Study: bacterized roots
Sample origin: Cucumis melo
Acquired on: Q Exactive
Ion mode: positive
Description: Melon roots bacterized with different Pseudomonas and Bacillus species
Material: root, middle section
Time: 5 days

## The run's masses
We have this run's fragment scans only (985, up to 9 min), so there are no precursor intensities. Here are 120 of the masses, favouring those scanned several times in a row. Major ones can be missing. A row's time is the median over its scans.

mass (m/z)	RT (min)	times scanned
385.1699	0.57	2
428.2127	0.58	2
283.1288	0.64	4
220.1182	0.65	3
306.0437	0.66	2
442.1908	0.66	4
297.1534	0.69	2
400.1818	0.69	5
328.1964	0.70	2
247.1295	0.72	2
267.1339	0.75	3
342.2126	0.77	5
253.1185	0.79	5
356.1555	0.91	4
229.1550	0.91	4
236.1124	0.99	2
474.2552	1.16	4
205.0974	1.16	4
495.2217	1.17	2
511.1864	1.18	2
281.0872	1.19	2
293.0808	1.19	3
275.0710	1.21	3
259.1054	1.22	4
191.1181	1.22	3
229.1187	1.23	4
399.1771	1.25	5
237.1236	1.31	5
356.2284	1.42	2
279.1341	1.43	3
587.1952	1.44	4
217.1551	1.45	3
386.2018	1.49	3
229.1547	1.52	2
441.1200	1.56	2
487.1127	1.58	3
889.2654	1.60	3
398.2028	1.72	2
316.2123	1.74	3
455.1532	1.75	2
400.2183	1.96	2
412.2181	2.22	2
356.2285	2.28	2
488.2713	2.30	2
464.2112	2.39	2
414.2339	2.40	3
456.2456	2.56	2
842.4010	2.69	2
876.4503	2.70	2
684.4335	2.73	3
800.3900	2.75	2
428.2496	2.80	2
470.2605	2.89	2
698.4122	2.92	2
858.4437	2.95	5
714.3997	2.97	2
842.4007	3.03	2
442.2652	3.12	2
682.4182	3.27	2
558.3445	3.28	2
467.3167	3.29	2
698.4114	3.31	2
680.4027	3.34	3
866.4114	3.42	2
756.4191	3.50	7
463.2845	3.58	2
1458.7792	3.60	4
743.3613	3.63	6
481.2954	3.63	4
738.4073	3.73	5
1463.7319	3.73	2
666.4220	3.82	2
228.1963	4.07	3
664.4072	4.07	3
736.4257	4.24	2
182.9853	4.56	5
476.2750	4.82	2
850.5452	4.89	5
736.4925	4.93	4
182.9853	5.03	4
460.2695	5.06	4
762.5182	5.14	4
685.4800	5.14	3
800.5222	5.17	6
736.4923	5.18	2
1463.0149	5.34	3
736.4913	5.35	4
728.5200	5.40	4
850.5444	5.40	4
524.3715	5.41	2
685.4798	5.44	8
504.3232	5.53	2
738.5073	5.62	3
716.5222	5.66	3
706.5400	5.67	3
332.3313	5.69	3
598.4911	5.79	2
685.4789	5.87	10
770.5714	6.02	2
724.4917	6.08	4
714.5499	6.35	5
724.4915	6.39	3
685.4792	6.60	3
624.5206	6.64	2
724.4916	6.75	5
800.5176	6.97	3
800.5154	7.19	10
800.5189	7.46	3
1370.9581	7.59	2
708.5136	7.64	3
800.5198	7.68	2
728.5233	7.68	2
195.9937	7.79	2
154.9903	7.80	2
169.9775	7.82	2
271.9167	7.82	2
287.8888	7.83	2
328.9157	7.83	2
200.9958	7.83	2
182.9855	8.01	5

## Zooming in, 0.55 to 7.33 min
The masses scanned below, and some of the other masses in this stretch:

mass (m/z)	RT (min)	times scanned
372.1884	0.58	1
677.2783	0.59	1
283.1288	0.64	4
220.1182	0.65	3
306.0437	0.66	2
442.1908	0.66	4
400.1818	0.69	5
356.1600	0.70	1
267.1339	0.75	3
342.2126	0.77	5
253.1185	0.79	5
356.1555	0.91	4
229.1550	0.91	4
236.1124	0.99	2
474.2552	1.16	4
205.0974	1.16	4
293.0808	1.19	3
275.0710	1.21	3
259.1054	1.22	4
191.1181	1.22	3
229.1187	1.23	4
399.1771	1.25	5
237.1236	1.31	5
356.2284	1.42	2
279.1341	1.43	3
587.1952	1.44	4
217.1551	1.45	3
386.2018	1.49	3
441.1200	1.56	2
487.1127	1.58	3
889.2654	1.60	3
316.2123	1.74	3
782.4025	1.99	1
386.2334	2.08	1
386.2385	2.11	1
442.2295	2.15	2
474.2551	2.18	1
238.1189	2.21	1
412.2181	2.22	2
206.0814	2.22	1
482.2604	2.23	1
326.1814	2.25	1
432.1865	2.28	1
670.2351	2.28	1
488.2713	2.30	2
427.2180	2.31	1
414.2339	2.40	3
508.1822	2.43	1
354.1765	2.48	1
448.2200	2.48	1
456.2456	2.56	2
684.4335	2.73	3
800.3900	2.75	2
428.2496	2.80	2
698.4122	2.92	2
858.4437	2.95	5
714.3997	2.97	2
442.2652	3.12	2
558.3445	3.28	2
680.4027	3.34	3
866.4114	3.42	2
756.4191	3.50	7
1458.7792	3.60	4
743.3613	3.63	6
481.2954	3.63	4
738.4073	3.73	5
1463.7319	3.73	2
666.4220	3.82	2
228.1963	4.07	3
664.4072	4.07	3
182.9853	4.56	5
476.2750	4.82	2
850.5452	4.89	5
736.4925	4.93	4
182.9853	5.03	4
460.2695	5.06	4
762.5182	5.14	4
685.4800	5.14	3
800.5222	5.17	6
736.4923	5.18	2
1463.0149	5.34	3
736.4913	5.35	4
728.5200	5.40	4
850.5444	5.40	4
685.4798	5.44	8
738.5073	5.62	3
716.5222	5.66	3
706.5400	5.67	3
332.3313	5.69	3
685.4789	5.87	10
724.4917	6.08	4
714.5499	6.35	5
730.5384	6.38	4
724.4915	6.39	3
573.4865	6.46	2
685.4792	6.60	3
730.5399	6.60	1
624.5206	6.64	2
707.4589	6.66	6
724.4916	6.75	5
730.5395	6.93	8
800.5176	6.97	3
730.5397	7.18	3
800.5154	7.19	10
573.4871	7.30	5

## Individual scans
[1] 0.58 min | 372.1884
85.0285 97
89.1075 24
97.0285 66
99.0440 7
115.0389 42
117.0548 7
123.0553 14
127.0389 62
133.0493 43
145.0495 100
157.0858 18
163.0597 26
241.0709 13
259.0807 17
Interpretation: Likely formula C14H26O10 ([M+NH4]+, ion C14H30NO10+). This scan alone may not settle the call. (p = 0.77).
Possible structures for C14H26O10 [M+NH4]+ (probability): CCCOC1OC(COC2OCC(O)C(O)C2O)C(O)C(O)C1O (0.12); CC(C)OC1OC(COC2OCC(O)C(O)C2O)C(O)C(O)C1O (0.03); not listed (0.85)

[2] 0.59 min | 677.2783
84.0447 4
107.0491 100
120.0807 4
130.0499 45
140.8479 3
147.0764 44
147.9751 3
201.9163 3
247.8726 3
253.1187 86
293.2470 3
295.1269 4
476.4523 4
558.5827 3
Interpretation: Fragments with one fitting formula: 147.0764 C5H11N2O3+, 130.0499 C5H8NO3+, 107.0491 C7H7O+. Candidate ion formulas, none certain: C29H45N2O16+, score 0.25.

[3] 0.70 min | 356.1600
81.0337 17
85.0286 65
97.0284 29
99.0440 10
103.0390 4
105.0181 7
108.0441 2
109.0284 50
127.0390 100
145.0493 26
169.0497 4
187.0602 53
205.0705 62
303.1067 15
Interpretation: Fragments with one fitting formula: 127.0390 C6H7O3+, 109.0284 C6H5O2+, 97.0284 C5H5O2+, 85.0286 C4H5O2+, 81.0337 C5H5O+. Candidate ion formulas, none certain: C15H28NNaO5P+, score 0.09.

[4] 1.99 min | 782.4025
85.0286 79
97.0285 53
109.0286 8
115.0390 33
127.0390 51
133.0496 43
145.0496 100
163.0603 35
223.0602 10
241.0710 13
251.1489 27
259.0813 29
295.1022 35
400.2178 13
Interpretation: Likely formula C16H30O10 ([2M+NH4]+, ion C32H64NO20+). This ion alone may not settle the call. (p = 0.92)

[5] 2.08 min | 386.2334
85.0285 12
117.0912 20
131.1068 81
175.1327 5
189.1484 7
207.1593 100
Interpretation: Formula C23H31NO4 ([M+H]+), rings plus double bonds: 9. No structure assigned.

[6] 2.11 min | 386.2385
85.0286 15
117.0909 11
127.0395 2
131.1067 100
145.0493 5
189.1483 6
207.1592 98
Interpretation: Peaks explained: 207.1592 C10H23O4+, 131.1067 C7H15O2+, 85.0286 C4H5O2+. Likely formula C16H32O9 ([M+NH4]+, ion C16H36NO9+). (p = 0.99)

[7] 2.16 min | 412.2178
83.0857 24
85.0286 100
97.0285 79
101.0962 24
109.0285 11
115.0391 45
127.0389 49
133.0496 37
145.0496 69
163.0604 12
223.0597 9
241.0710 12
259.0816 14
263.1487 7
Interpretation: Assigned product ions: 97.0285 C5H5O2+, 85.0286 C4H5O2+. Putatively 3-Hexenylvicianoside (C17H30O10, [M+NH4]+): CCC=CCCOC1OC(COC2OCC(O)C(O)C2O)C(O)C(O)C1O Regioisomers cannot be ruled out by MS2.

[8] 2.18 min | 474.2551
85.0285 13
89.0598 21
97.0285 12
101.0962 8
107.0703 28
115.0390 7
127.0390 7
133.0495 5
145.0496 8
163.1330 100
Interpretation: Likely formula C19H36O12 ([M+NH4]+, ion C19H40NO12+). (p = 1.00) Likely class: Organooxygen compounds.

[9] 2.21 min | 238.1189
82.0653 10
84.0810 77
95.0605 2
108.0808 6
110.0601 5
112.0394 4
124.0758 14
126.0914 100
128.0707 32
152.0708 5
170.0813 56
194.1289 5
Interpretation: Peaks explained: 170.0813 C8H12NO3+, 128.0707 C6H10NO2+, 126.0914 C7H12NO+, 124.0758 C7H10NO+, 84.0810 C5H10N+, 82.0653 C5H8N+. Likely formula C11H15N3O3 ([M+H]+, ion C11H16N3O3+). (p = 0.97)

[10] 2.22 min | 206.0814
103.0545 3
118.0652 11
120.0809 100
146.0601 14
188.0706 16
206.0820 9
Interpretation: Fragment formulas: 188.0706 C11H10NO2+, 146.0601 C9H8NO+, 120.0809 C8H10N+, 118.0652 C8H8N+. Ion formula C11H12NO3+; adduct and structure open. May be an in-source fragment. (p = 1.00)

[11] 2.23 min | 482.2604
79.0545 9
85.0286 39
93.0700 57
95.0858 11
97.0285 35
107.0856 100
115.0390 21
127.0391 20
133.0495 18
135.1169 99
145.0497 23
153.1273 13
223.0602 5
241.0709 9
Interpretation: Peaks explained: 145.0497 C6H9O4+, 135.1169 C10H15+, 107.0856 C8H11+, 97.0285 C5H5O2+, 93.0700 C7H9+, 85.0286 C4H5O2+. Likely formula C21H36O11 ([M+NH4]+, ion C21H40NO11+). (p = 0.99) Likely class: Prenol lipids.

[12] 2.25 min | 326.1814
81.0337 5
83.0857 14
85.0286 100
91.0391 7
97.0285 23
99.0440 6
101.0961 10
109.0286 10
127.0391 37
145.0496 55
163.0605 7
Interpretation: Likely formula C13H24O8 ([M+NH4]+, ion C13H28NO8+). (p = 0.98)

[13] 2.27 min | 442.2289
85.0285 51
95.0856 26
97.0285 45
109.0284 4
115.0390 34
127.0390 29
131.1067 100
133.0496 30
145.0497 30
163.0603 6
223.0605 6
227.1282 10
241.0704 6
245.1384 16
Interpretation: Fragments: 131.1067 C7H15O2+, 85.0285 C4H5O2+. Likely formula C18H32O11 ([M+NH4]+, ion C18H36NO11+). (p = 1.00) Likely class: Fatty Acyls.

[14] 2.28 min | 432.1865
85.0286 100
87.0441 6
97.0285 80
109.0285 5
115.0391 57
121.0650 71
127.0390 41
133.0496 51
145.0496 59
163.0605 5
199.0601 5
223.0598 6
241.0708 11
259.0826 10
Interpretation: Assigned product ions: 145.0496 C6H9O4+, 121.0650 C8H9O+, 97.0285 C5H5O2+, 85.0286 C4H5O2+. Likely formula C19H26O10 ([M+NH4]+, ion C19H30NO10+). (p = 1.00).
Possible structures for C19H26O10 [M+NH4]+ (probability): Ptelatoside A, C=Cc1ccc(OC2OC(COC3OCC(O)C(O)C3O)C(O)C(O)C2O)cc1 (0.18); C=Cc1ccc(OC2OC(COC3OCC(O)(CO)C3O)C(O)C(O)C2O)cc1 (0.10); not listed (0.72)

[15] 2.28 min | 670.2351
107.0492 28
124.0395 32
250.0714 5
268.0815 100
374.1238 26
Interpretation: Ion formula probably C30H40NO16+. (p = 0.50)

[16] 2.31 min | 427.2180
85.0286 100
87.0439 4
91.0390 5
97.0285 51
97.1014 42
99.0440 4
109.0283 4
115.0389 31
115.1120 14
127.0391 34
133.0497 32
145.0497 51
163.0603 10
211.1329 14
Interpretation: Likely formula C18H34O11 ([M+H]+, ion C18H35O11+). (p = 0.97) Likely class: Fatty Acyls.

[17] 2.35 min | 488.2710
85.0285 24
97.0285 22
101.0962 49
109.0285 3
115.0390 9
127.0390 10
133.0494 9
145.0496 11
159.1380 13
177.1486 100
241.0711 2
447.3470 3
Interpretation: Ion formula probably C20H42NO12+. (p = 0.70)

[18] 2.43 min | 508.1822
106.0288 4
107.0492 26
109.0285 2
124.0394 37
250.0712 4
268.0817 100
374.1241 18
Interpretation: Ion formula probably C24H30NO11+. (p = 0.85)

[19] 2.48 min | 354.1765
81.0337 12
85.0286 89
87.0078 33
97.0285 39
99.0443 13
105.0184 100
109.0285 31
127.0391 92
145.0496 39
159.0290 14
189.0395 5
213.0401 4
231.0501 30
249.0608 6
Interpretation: Likely formula C14H24O9 ([M+NH4]+, ion C14H28NO9+). (p = 1.00).
Possible structures for C14H24O9 [M+NH4]+ (probability): CC(C)CCOC1OC(COC(=O)CC(=O)O)C(O)C(O)C1O (in silico) (0.07); CCCCCOC1OC(COC(=O)CC(=O)O)C(O)C(O)C1O (in silico) (0.05); not listed (0.88)

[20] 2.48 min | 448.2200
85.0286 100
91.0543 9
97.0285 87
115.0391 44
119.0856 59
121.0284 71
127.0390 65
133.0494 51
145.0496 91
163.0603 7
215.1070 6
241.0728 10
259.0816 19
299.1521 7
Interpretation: Fragments: 145.0496 C6H9O4+, 97.0285 C5H5O2+, 85.0286 C4H5O2+. Likely formula C20H30O10 ([M+NH4]+, ion C20H34NO10+). (p = 1.00).
Possible structures for C20H30O10 [M+NH4]+ (probability): CC(COC1OC(COC2OCC(O)C(O)C2O)C(O)C(O)C1O)c1ccccc1 (in silico) (0.09); OC1COC(OCC2OC(OCCCc3ccccc3)C(O)C(O)C2O)C(O)C1O (in silico) (0.03); not listed (0.88)

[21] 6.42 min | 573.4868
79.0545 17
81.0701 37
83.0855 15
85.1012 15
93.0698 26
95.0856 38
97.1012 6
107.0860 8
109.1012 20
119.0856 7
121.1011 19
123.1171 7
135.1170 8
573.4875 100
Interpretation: Fragments with one fitting formula: 121.1011 C9H13+, 109.1012 C8H13+, 95.0856 C7H11+, 93.0698 C7H9+, 81.0701 C6H9+. Candidate ion formulas, none certain: C37H65O4+, score 0.58.

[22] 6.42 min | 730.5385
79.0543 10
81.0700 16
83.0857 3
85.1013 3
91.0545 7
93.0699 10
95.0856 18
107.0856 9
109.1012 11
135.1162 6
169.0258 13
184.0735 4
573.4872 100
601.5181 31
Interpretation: Fragments: 601.5181 C39H69O4+, 573.4872 C37H65O4+, 95.0856 C7H11+, 81.0700 C6H9+. Likely formula C40H73O8P ([M+NH4]+, ion C40H77NO8P+). (p = 0.94).
Possible structures for C40H73O8P [M+NH4]+ (probability): CCC=CCC=CCC=CCCCCCCCCCC(=O)OC(COC(=O)CCCCCCCCCCCCCCC)COP(=O)(O)OC (0.10); CCC=CCC=CCC=CCCCCCCCC(=O)OC(COC(=O)CCCCCCCCCCCCCCC)COP(=O)(O)OCCC (in silico) (0.05); CCC=CCC=CCC=CCCCCCCCC(=O)OC(COC(=O)CCCCCCCCCCCCCCCCC)COP(=O)(O)OC (0.04); not listed (0.81)

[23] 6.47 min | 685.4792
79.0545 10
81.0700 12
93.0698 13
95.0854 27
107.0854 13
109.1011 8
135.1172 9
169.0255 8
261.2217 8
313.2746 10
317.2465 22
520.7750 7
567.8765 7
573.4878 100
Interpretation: Tentatively CCC=CCC=CCC=CCCCCCCCC(=O)OC(COC(=O)CCCCCCCCCCCCCCC)COP(=O)(O)OC or a related isomer (C38H69O8P, [M+H]+). (p = 0.54) Likely class: Glycerophospholipids.

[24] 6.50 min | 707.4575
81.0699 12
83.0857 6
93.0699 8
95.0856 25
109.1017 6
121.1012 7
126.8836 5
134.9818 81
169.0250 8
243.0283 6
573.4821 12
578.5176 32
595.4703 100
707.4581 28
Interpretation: Fragments with one fitting formula: 121.1012 C9H13+, 109.1017 C8H13+, 95.0856 C7H11+, 93.0699 C7H9+, 81.0699 C6H9+.

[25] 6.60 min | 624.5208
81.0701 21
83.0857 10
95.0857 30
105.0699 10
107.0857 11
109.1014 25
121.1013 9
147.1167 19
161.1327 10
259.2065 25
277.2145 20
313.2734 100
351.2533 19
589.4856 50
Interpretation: Peaks explained: 589.4856 C37H65O5+, 313.2734 C19H37O3+, 95.0857 C7H11+. Ion formula probably C37H70NO6+.

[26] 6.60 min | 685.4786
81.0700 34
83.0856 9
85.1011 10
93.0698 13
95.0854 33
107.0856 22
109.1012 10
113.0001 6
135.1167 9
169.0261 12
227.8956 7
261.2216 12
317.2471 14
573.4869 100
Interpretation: Tentatively CCC=CCC=CCC=CCCCCCCCC(=O)OC(COC(=O)CCCCCCCCCCCCCCC)COP(=O)(O)OC or a related isomer (C38H69O8P, [M+H]+). (p = 0.54)

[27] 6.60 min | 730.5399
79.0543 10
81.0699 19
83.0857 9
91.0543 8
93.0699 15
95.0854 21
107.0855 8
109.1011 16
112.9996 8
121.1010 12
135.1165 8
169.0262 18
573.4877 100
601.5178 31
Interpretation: Peaks explained: 601.5178 C39H69O4+, 573.4877 C37H65O4+, 95.0854 C7H11+. Ion formula probably C40H77NO8P+. (p = 0.55)

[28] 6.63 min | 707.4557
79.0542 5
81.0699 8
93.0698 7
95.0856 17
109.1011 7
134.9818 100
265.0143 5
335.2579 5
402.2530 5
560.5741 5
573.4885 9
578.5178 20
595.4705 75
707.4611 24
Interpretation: Fragments with one fitting formula: 109.1011 C8H13+, 95.0856 C7H11+, 93.0698 C7H9+, 81.0699 C6H9+, 79.0542 C6H7+.

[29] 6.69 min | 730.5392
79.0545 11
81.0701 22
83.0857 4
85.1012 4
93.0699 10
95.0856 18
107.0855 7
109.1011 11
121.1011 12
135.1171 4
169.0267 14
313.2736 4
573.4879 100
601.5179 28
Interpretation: Fragments: 601.5179 C39H69O4+, 573.4879 C37H65O4+, 169.0267 C4H10O5P+, 121.1011 C9H13+, 95.0856 C7H11+, 81.0701 C6H9+. Likely formula C40H73O8P ([M+NH4]+, ion C40H77NO8P+). (p = 0.95). Likely class: Glycerophospholipids.
Possible structures for C40H73O8P [M+NH4]+ (probability): CCC=CCC=CCC=CCCCCCCCCCC(=O)OC(COC(=O)CCCCCCCCCCCCCCC)COP(=O)(O)OC (0.10); CCC=CCC=CCC=CCCCCCCCC(=O)OC(COC(=O)CCCCCCCCCCCCCCC)COP(=O)(O)OCCC (in silico) (0.05); CCC=CCC=CCC=CCCCCCCCC(=O)OC(COC(=O)CCCCCCCCCCCCCCCCC)COP(=O)(O)OC (0.04); not listed (0.81)

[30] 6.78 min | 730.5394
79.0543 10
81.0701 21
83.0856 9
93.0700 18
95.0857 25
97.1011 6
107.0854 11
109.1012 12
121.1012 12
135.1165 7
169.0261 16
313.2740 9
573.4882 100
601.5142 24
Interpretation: Ion formula probably C40H77NO8P+. (p = 0.77)

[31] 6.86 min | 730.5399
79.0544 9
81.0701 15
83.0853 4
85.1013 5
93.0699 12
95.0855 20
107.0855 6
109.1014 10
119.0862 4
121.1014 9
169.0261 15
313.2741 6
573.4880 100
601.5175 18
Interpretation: Likely formula C40H73O8P ([M+NH4]+, ion C40H77NO8P+). (p = 0.95). Likely class: Glycerophospholipids.
Possible structures for C40H73O8P [M+NH4]+ (probability): CCC=CCC=CCC=CCCCCCCCCCC(=O)OC(COC(=O)CCCCCCCCCCCCCCC)COP(=O)(O)OC (0.10); CCC=CCC=CCC=CCCCCCCCC(=O)OC(COC(=O)CCCCCCCCCCCCCCC)COP(=O)(O)OCCC (in silico) (0.05); CCC=CCC=CCC=CCCCCCCCC(=O)OC(COC(=O)CCCCCCCCCCCCCCCCC)COP(=O)(O)OC (0.04); not listed (0.81)

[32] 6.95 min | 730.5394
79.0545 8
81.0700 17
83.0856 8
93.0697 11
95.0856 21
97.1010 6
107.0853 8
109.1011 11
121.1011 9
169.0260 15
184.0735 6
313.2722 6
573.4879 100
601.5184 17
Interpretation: Assigned product ions: 601.5184 C39H69O4+, 573.4879 C37H65O4+, 169.0260 C4H10O5P+, 95.0856 C7H11+, 93.0697 C7H9+, 81.0700 C6H9+. Ion formula probably C40H77NO8P+. (p = 0.77)

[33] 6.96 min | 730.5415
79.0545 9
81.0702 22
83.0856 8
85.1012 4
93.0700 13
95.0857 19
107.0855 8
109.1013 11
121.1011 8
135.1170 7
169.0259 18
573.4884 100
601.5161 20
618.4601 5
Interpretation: Assigned product ions: 573.4884 C37H65O4+, 81.0702 C6H9+. Ion formula probably C40H77NO8P+. (p = 0.77)

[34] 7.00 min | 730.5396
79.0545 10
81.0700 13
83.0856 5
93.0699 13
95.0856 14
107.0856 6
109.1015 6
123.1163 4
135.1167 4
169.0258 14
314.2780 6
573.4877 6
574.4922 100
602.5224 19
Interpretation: Ion formula C40H77NO8P+; adduct and structure open. This scan alone may not settle the call.

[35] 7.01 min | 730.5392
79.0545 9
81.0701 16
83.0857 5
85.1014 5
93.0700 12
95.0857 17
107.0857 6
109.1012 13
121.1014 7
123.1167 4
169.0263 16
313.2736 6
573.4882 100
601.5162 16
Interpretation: Peaks explained: 573.4882 C37H65O4+, 169.0263 C4H10O5P+, 95.0857 C7H11+, 81.0701 C6H9+. Likely formula C40H73O8P ([M+NH4]+, ion C40H77NO8P+). (p = 0.95).
Possible structures for C40H73O8P [M+NH4]+ (probability): CCC=CCC=CCC=CCCCCCCCCCC(=O)OC(COC(=O)CCCCCCCCCCCCCCC)COP(=O)(O)OC (0.10); CCC=CCC=CCC=CCCCCCCCC(=O)OC(COC(=O)CCCCCCCCCCCCCCC)COP(=O)(O)OCCC (in silico) (0.05); CCC=CCC=CCC=CCCCCCCCC(=O)OC(COC(=O)CCCCCCCCCCCCCCCCC)COP(=O)(O)OC (0.04); not listed (0.81)

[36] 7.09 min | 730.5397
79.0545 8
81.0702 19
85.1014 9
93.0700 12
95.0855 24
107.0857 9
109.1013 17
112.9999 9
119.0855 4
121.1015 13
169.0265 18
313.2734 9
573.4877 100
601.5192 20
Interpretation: Likely formula C40H73O8P ([M+NH4]+, ion C40H77NO8P+). (p = 0.95). Likely class: Glycerophospholipids.
Possible structures for C40H73O8P [M+NH4]+ (probability): CCC=CCC=CCC=CCCCCCCCCCC(=O)OC(COC(=O)CCCCCCCCCCCCCCC)COP(=O)(O)OC (0.10); CCC=CCC=CCC=CCCCCCCCC(=O)OC(COC(=O)CCCCCCCCCCCCCCC)COP(=O)(O)OCCC (in silico) (0.05); CCC=CCC=CCC=CCCCCCCCC(=O)OC(COC(=O)CCCCCCCCCCCCCCCCC)COP(=O)(O)OC (0.04); not listed (0.81)

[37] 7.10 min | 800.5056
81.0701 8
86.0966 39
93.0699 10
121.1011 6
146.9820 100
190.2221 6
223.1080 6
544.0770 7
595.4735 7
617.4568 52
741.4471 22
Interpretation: Fragments with one fitting formula: 121.1011 C9H13+, 93.0699 C7H9+, 86.0966 C5H12N+, 81.0701 C6H9+. Often a marker: 86.0966 (leucine or isoleucine immonium); isomers are possible.

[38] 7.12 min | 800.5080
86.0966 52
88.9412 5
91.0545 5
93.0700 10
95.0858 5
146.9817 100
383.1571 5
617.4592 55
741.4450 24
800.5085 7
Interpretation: Fragments with one fitting formula: 95.0858 C7H11+, 93.0700 C7H9+, 91.0545 C7H7+, 86.0966 C5H12N+. Often a marker: 86.0966 (leucine or isoleucine immonium); isomers are possible.

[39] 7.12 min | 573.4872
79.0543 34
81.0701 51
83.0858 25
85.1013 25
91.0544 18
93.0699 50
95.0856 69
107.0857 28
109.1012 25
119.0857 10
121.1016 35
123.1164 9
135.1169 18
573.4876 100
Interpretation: Candidate ion formulas, none certain: C37H65O4+, score 0.88. Assuming C37H65O4+: fragments: 95.0856 C7H11+, 93.0699 C7H9+, 81.0701 C6H9+.

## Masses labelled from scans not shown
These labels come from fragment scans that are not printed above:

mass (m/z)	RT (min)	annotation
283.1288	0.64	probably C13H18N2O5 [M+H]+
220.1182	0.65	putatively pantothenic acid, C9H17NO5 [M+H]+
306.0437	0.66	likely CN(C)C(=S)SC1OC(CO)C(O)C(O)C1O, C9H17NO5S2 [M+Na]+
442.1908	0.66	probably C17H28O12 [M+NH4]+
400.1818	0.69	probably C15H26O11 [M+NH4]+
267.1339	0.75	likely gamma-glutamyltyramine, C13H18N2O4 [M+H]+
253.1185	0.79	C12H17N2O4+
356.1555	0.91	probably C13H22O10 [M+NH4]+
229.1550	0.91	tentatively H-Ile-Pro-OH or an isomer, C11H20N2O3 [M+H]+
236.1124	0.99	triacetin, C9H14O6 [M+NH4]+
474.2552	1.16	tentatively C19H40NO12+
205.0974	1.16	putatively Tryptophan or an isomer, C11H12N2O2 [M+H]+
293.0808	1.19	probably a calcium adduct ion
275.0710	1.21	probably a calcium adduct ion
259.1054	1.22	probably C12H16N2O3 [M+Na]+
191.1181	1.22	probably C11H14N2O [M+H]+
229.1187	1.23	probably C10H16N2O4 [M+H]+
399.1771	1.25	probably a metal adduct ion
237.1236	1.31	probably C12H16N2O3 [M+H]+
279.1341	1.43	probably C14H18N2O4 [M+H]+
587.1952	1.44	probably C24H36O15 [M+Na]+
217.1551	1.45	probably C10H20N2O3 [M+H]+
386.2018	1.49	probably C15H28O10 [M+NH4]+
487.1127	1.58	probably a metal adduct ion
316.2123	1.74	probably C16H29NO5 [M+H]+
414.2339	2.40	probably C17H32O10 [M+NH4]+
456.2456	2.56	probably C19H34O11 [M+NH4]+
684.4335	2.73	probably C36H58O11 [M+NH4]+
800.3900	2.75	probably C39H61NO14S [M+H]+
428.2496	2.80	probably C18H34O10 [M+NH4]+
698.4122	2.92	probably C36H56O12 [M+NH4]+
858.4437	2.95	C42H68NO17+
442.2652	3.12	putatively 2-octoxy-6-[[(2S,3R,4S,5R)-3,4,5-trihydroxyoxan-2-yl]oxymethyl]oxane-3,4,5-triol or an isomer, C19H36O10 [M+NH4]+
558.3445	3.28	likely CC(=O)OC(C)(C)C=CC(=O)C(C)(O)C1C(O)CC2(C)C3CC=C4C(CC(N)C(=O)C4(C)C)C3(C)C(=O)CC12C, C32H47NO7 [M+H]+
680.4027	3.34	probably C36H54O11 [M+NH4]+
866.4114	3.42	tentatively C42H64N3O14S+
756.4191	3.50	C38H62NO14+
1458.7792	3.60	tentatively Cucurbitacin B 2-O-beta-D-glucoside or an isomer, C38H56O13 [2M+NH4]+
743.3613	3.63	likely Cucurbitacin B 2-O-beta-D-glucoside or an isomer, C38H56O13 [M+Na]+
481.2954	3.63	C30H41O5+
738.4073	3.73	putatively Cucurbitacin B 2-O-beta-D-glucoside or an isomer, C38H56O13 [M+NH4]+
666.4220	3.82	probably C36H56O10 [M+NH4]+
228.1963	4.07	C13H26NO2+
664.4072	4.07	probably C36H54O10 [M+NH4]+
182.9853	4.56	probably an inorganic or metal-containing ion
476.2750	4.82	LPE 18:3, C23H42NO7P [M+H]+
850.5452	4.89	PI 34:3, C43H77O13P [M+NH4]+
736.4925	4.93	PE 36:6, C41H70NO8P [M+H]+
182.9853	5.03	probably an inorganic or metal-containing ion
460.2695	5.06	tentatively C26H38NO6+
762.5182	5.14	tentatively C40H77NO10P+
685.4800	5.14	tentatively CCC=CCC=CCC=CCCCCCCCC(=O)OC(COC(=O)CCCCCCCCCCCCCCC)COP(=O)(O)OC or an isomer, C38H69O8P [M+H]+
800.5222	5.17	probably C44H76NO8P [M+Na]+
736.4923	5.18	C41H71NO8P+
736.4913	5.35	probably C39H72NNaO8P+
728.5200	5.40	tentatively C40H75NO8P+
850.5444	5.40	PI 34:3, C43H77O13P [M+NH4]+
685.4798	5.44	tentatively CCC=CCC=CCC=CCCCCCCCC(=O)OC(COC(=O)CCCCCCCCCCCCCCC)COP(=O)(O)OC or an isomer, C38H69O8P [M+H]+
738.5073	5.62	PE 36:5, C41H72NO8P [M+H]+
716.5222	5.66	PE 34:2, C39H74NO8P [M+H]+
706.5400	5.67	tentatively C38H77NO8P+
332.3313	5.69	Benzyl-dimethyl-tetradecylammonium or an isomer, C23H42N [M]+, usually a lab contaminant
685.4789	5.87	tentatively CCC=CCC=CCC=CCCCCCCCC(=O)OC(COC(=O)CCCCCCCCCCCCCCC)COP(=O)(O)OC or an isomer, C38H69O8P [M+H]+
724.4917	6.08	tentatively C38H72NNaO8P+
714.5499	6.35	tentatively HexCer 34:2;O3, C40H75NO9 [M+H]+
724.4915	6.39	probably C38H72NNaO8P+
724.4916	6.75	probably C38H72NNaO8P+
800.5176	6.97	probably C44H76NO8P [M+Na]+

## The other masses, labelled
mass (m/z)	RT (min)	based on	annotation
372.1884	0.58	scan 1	probably C14H26O10 [M+NH4]+
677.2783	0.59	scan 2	unlabelled
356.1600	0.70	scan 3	unlabelled
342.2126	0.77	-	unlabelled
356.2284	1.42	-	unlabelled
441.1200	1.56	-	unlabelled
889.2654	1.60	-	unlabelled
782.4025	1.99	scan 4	probably C16H30O10 [2M+NH4]+
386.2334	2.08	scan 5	probably C23H31NO4 [M+H]+
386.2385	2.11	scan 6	probably C16H32O9 [M+NH4]+
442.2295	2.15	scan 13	probably C18H32O11 [M+NH4]+
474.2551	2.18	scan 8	probably C19H36O12 [M+NH4]+
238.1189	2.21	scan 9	probably C11H15N3O3 [M+H]+
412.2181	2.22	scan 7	putatively 3-Hexenylvicianoside or an isomer, C17H30O10 [M+NH4]+
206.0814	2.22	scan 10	C11H12NO3+
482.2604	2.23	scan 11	probably C21H36O11 [M+NH4]+
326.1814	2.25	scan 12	probably C13H24O8 [M+NH4]+
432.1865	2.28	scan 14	probably C19H26O10 [M+NH4]+
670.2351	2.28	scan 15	tentatively C30H40NO16+
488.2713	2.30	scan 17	tentatively C20H42NO12+
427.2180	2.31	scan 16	probably C18H34O11 [M+H]+
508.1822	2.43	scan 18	tentatively C24H30NO11+
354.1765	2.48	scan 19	probably C14H24O9 [M+NH4]+
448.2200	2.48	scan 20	probably C20H30O10 [M+NH4]+
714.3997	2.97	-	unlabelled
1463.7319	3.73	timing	probably [2M+Na]+ of the molecule that gives 738.4073 (putatively Cucurbitacin B 2-O-beta-D-glucoside or an isomer)
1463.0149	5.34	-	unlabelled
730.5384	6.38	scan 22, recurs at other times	probably C40H73O8P [M+NH4]+ (perhaps background, or a peak's tail)
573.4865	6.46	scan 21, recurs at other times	unlabelled (perhaps background, or a peak's tail)
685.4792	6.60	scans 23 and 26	tentatively CCC=CCC=CCC=CCCCCCCCC(=O)OC(COC(=O)CCCCCCCCCCCCCCC)COP(=O)(O)OC or an isomer, C38H69O8P [M+H]+
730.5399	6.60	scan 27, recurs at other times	tentatively C40H77NO8P+ (perhaps background, or a peak's tail)
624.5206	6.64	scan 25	tentatively C37H70NO6+
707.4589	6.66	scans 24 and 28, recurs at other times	unlabelled (perhaps background, or a peak's tail)
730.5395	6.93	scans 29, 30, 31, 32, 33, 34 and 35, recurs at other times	probably C40H73O8P [M+NH4]+ (perhaps background, or a peak's tail)
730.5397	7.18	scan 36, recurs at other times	probably C40H73O8P [M+NH4]+ (perhaps background, or a peak's tail)
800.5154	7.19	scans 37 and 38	unlabelled
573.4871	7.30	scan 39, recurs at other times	unlabelled (perhaps background, or a peak's tail)

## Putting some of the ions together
- At 3.73 min, 2 masses probably come from one molecule, putatively Cucurbitacin B 2-O-beta-D-glucoside or an isomer (C38H56O13): 738.4073 [M+NH4]+ and 1463.7319 [2M+Na]+.